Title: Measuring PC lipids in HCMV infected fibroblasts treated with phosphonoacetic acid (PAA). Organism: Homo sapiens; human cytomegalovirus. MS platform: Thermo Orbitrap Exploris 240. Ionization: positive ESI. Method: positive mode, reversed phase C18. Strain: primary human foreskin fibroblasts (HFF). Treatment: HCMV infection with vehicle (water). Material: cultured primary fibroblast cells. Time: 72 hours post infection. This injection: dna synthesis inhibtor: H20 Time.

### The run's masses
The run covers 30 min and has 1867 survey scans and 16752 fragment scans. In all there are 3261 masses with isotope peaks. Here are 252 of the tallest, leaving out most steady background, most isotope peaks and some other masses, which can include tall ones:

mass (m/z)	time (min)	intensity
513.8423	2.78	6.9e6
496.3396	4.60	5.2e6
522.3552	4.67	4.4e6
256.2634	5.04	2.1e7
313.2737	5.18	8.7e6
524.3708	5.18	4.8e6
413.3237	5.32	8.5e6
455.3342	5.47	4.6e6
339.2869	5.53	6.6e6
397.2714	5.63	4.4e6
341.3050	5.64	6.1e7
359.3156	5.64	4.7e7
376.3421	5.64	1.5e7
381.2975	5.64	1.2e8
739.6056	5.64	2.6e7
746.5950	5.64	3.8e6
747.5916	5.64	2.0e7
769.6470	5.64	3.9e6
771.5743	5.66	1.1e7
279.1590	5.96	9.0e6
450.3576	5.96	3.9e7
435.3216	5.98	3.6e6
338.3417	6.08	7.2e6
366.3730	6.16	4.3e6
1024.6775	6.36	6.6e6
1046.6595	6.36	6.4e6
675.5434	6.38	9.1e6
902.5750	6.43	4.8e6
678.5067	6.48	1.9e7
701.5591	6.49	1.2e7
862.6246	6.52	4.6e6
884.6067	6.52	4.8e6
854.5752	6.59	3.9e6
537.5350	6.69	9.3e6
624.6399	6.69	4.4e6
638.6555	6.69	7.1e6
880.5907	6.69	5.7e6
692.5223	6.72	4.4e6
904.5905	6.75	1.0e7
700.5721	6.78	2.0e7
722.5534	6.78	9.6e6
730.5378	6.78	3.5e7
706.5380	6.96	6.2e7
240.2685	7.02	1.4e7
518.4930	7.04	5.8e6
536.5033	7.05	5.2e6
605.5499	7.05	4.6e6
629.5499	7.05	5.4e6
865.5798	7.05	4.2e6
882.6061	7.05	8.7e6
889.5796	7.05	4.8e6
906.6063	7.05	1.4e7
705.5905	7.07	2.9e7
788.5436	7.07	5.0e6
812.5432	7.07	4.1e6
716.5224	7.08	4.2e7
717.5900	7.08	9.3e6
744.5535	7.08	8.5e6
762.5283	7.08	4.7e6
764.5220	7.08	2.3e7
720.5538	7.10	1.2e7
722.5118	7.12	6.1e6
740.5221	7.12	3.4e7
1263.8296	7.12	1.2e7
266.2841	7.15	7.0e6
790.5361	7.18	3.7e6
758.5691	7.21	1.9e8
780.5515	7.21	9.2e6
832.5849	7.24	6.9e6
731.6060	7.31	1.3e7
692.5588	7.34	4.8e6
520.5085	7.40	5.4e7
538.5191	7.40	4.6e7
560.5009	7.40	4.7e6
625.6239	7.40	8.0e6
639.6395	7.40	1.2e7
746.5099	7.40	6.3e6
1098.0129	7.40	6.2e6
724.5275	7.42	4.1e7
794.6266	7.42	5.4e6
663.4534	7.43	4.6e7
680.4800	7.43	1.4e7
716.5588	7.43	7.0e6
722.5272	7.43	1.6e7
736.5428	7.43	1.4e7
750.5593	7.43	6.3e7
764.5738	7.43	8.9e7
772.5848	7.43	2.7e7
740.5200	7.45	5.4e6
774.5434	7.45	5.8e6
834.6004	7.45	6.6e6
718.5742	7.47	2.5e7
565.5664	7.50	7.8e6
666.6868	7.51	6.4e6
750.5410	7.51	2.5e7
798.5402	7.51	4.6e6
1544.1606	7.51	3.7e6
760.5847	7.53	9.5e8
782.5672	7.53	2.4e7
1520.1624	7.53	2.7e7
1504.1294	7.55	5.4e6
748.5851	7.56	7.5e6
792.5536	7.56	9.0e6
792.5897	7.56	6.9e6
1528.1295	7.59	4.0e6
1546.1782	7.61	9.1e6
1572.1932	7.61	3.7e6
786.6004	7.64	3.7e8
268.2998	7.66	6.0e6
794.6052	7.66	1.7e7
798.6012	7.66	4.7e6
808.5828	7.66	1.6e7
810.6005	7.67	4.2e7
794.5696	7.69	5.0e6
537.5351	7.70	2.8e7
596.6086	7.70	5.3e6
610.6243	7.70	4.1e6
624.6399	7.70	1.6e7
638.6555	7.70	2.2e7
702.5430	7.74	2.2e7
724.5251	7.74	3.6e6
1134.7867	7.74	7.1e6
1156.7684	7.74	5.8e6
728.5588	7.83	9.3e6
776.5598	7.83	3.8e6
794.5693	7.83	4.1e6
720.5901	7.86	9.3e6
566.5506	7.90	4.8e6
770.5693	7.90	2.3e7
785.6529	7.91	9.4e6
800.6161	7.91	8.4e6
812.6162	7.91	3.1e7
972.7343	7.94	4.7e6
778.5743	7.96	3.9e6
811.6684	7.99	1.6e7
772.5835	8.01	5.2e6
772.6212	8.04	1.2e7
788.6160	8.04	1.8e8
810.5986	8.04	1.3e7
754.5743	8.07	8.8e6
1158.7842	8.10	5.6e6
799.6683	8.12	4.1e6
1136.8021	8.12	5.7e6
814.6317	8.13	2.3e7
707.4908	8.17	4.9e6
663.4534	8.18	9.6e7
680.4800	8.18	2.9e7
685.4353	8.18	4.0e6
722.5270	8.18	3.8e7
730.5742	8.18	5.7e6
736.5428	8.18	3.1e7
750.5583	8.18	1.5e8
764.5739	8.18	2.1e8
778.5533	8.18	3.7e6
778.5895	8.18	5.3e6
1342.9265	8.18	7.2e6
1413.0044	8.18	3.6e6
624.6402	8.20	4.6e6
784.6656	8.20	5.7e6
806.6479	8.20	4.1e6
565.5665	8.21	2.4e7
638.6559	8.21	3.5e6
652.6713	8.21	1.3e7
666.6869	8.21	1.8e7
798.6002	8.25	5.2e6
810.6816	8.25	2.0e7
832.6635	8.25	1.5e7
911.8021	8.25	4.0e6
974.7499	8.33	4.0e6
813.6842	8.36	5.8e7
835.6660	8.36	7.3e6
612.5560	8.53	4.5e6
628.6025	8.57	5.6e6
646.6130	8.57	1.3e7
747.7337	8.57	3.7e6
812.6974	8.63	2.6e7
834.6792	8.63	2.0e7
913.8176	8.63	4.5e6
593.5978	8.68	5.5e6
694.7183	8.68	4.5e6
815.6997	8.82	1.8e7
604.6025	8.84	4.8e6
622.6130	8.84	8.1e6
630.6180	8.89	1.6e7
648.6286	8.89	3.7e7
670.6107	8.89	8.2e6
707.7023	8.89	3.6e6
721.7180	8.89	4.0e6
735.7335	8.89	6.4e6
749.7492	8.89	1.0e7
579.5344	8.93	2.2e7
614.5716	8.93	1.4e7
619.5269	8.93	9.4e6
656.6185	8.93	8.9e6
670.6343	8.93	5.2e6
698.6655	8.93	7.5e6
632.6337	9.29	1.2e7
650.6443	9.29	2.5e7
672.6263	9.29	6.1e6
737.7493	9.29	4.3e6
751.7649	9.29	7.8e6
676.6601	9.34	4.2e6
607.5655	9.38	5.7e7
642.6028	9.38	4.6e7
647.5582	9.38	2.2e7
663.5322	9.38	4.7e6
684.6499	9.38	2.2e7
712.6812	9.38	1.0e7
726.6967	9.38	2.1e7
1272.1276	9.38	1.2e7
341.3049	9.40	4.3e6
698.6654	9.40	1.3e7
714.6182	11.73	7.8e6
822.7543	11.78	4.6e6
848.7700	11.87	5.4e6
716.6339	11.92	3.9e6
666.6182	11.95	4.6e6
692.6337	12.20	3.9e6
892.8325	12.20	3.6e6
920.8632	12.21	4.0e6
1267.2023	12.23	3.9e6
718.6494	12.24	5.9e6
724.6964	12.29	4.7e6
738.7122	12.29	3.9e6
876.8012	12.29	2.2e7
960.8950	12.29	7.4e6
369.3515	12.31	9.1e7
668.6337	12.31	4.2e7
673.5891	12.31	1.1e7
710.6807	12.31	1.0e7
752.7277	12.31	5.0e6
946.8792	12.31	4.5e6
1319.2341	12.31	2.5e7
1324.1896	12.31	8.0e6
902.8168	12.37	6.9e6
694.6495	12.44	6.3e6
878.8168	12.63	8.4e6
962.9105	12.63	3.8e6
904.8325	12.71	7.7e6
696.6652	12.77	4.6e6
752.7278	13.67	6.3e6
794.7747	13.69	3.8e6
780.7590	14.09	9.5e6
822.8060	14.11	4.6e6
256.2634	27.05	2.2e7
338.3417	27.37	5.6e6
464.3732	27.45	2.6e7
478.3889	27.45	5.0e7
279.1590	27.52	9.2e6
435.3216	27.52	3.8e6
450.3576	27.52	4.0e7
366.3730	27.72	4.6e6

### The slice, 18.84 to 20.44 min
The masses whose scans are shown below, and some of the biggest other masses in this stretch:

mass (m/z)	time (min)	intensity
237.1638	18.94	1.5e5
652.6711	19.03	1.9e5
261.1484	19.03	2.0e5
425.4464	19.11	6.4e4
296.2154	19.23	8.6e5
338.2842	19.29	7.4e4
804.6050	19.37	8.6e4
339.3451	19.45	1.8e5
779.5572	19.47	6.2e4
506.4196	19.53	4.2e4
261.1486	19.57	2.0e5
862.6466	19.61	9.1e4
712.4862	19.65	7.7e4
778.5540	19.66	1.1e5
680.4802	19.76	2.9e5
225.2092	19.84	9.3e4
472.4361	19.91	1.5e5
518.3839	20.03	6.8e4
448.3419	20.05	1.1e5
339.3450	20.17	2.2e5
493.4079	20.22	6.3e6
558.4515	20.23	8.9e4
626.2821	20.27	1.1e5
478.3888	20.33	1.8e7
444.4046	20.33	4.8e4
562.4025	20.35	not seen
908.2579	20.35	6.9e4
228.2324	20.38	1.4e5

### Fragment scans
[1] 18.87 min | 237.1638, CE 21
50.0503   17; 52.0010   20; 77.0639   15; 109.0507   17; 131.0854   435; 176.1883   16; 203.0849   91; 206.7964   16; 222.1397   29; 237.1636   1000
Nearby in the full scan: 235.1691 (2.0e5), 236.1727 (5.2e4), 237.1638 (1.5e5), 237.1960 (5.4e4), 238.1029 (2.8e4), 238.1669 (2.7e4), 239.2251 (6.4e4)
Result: The ion is C18H21+. A better scan would help confirm this.
Peaks: 131.0854 = C10H11+ (loss of C8H10) | 237.1636 = C18H21+ (precursor)
Candidates, with the chance of each: 1,1-bis(3,5-dimethylphenyl)ethanol, Cc1cc(C)cc(C(C)(O)c2cc(C)cc(C)c2)c1 as [M+H-H2O]+, p=0.07 | 4-[1-(3,4-dimethylphenyl)ethenyl]-1,2-dimethylbenzene, C=C(c1ccc(C)c(C)c1)c1ccc(C)c(C)c1 as [M+H]+, p=0.04 | 1-[1-(3,5-dimethylphenyl)ethenyl]-3,5-dimethylbenzene, C=C(c1cc(C)cc(C)c1)c1cc(C)cc(C)c1 as [M+H]+, p=0.04 | 1,1-bis(2,5-dimethylphenyl)ethanol, Cc1ccc(C)c(C(C)(O)c2cc(C)ccc2C)c1 as [M+H-H2O]+, p=0.03 | not listed, p=0.82

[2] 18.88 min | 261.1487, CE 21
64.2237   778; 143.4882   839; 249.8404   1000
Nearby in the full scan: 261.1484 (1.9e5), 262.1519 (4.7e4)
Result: Ion formula probably C16H21O3+. A better scan would help confirm this.

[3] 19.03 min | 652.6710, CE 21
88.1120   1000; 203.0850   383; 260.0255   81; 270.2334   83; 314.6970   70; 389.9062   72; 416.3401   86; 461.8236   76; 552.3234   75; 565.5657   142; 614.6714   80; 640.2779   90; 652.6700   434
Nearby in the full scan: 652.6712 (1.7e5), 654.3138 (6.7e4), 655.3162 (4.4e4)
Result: Candidate ion formulas, none certain: C41H86N3O2+ 0.34. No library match.

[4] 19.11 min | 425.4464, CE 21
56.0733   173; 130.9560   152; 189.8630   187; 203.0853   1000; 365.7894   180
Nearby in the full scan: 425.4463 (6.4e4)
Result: Candidate ion formulas, none certain: C27H57N2O+ 0.22. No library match.

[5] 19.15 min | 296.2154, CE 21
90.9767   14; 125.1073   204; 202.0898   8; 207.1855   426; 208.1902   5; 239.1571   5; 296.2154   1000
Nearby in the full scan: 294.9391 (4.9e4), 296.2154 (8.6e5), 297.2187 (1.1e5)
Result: Candidate ion formulas, none certain: C16H30N3S+ 0.81. The first would be C16H29N3S as [M+H]+. If C16H30N3S+: fragments: 207.1855 C13H23N2+, 125.1073 C7H13N2+. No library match.

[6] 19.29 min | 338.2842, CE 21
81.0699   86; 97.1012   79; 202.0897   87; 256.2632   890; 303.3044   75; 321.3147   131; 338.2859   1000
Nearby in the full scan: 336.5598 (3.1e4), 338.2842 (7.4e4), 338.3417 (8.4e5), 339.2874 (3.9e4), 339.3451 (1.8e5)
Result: Formula: undetermined. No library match. The spectrum may be mixed.

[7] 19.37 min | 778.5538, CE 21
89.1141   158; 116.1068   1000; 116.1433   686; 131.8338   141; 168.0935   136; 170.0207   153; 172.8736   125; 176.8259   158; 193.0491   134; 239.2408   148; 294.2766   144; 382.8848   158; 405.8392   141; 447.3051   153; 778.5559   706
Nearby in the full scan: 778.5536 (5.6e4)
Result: Formula: undetermined. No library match.

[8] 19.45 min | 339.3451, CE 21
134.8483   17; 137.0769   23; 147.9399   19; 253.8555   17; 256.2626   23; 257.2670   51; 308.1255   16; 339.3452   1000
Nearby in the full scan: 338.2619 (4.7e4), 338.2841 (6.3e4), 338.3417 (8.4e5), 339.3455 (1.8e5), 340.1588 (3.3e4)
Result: The ion is C22H44NO+. What was isolated is the M+1 isotope of that ion.

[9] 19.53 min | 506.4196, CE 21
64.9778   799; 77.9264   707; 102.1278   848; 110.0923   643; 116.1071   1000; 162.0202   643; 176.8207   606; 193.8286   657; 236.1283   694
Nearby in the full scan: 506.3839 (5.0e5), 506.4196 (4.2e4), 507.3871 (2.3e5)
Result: Ion formula probably C31H56NO4+. A better scan would help confirm this. Much of the strong signal is not assigned to this ion. The spectrum may be mixed.

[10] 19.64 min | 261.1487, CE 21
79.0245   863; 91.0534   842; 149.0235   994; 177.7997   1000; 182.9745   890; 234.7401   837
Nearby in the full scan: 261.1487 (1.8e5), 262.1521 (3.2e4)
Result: The ion is C16H21O3+. This ion alone may not settle the call.

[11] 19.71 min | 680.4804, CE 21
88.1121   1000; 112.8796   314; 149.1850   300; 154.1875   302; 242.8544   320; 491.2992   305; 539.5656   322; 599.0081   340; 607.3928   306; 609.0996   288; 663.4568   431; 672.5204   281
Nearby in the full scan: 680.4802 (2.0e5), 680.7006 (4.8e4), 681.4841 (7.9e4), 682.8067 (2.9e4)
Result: The ion is C42H67NO4P+. This ion alone may not settle the call.

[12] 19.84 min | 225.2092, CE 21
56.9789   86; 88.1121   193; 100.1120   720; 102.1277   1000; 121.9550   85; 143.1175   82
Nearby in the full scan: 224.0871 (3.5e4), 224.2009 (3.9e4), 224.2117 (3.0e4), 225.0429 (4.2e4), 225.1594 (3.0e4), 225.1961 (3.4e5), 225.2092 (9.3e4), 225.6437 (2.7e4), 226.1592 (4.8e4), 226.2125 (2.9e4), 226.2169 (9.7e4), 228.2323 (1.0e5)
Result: Formula: undetermined. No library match. The spectrum may be mixed.

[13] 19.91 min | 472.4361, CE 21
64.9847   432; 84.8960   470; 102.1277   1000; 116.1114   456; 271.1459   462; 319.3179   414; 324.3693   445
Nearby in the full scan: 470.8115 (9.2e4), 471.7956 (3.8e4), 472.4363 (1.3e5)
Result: Ion formula probably C28H58NO4+. Much of the strong signal is not assigned to this ion.

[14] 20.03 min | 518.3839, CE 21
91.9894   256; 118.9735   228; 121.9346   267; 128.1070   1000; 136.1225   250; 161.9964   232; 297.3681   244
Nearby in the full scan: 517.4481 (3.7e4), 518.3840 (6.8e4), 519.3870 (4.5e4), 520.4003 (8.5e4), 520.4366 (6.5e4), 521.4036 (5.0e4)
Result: Ion formula probably C31H52NO5+.
Peaks: 128.1070 = C7H14NO+

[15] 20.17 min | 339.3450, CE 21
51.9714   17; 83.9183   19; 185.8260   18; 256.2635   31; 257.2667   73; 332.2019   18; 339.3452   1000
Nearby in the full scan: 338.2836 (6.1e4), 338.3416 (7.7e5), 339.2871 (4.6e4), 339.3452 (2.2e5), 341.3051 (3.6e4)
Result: The ion is C22H44NO+. What was isolated is the M+1 isotope of that ion.

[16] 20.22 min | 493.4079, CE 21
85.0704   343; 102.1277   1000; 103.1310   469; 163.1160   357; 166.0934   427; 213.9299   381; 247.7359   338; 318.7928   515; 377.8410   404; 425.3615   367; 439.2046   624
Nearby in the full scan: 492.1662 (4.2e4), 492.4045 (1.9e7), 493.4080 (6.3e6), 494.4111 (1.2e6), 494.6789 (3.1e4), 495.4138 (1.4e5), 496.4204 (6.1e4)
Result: Ion formula probably C30H54NO4+. What was isolated is the M+1 isotope of that ion.

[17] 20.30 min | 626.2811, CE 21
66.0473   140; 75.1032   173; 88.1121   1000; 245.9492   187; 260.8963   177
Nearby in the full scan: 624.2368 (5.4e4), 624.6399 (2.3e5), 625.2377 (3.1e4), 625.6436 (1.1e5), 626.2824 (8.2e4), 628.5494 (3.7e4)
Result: Candidate ion formulas, none certain: C30H44NO13+ 0.17. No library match. The spectrum may be mixed.

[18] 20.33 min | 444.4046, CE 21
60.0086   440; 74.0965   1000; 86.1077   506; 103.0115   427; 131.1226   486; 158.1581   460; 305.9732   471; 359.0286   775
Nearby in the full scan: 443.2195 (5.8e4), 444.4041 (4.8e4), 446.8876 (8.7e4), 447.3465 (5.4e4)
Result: Ion formula probably C26H54NO4+.

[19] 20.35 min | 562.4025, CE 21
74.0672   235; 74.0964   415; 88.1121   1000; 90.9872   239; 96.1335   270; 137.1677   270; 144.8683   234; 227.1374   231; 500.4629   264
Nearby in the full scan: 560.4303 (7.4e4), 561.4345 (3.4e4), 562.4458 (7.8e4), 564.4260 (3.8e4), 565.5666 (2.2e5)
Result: Formula: undetermined. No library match.

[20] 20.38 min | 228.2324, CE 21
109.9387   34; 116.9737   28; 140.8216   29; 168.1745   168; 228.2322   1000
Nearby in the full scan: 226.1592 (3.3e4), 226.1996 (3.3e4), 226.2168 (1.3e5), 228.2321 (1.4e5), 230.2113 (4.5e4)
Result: Ion formula probably C14H30NO+.
Peaks: 168.1745 = C11H22N+ (loss of C3H8O) | 228.2322 = C14H30NO+ (precursor)

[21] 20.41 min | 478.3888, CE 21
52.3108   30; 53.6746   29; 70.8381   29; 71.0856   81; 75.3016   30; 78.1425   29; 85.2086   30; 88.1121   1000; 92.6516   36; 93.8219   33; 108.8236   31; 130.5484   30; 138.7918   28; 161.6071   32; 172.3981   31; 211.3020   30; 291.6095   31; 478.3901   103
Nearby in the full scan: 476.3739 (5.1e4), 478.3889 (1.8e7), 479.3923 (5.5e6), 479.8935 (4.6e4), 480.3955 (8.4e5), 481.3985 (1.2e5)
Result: Ion formula probably C29H52NO4+.
Peaks: 71.0856 = C5H11+ | 88.1121 = C5H14N+ | 478.3901 = C29H52NO4+ (precursor)

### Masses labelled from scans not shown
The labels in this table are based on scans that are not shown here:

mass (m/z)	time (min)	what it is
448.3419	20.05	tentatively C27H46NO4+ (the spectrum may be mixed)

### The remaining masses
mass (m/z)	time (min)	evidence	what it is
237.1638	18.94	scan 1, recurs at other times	probably C18H21+ (perhaps background, or a peak's tail)
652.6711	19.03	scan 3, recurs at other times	unassigned (perhaps background, or a peak's tail)
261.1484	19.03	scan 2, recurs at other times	tentatively C16H21O3+ (perhaps background, or a peak's tail)
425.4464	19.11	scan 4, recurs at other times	unassigned (perhaps background, or a peak's tail)
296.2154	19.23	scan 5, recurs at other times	unassigned (perhaps background, or a peak's tail)
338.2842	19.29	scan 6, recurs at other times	unassigned (perhaps background, or a peak's tail)
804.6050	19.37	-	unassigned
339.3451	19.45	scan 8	perhaps an isotope peak of C22H44NO+
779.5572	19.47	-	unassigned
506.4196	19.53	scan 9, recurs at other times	tentatively C31H56NO4+ (the spectrum may be mixed) (perhaps background, or a peak's tail)
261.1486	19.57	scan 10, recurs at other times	probably C16H21O3+ (perhaps background, or a peak's tail)
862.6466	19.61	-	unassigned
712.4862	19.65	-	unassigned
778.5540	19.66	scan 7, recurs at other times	unassigned (perhaps background, or a peak's tail)
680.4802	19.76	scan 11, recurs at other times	probably C42H67NO4P+ (perhaps background, or a peak's tail)
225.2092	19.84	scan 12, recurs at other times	unassigned (perhaps background, or a peak's tail)
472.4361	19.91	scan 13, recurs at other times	tentatively C28H58NO4+ (the spectrum may be mixed) (perhaps background, or a peak's tail)
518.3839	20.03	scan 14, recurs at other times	tentatively C31H52NO5+ (perhaps background, or a peak's tail)
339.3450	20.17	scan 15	perhaps an isotope peak of C22H44NO+
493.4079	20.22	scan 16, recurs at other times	perhaps an isotope peak of C30H54NO4+ (perhaps background, or a peak's tail)
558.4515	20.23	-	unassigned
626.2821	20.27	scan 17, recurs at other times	unassigned (perhaps background, or a peak's tail)
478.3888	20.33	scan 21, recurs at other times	tentatively C29H52NO4+ (perhaps background, or a peak's tail)
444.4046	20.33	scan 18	tentatively C26H54NO4+
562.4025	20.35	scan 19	unassigned
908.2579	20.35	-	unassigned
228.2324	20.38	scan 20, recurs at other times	tentatively C14H30NO+ (perhaps background, or a peak's tail)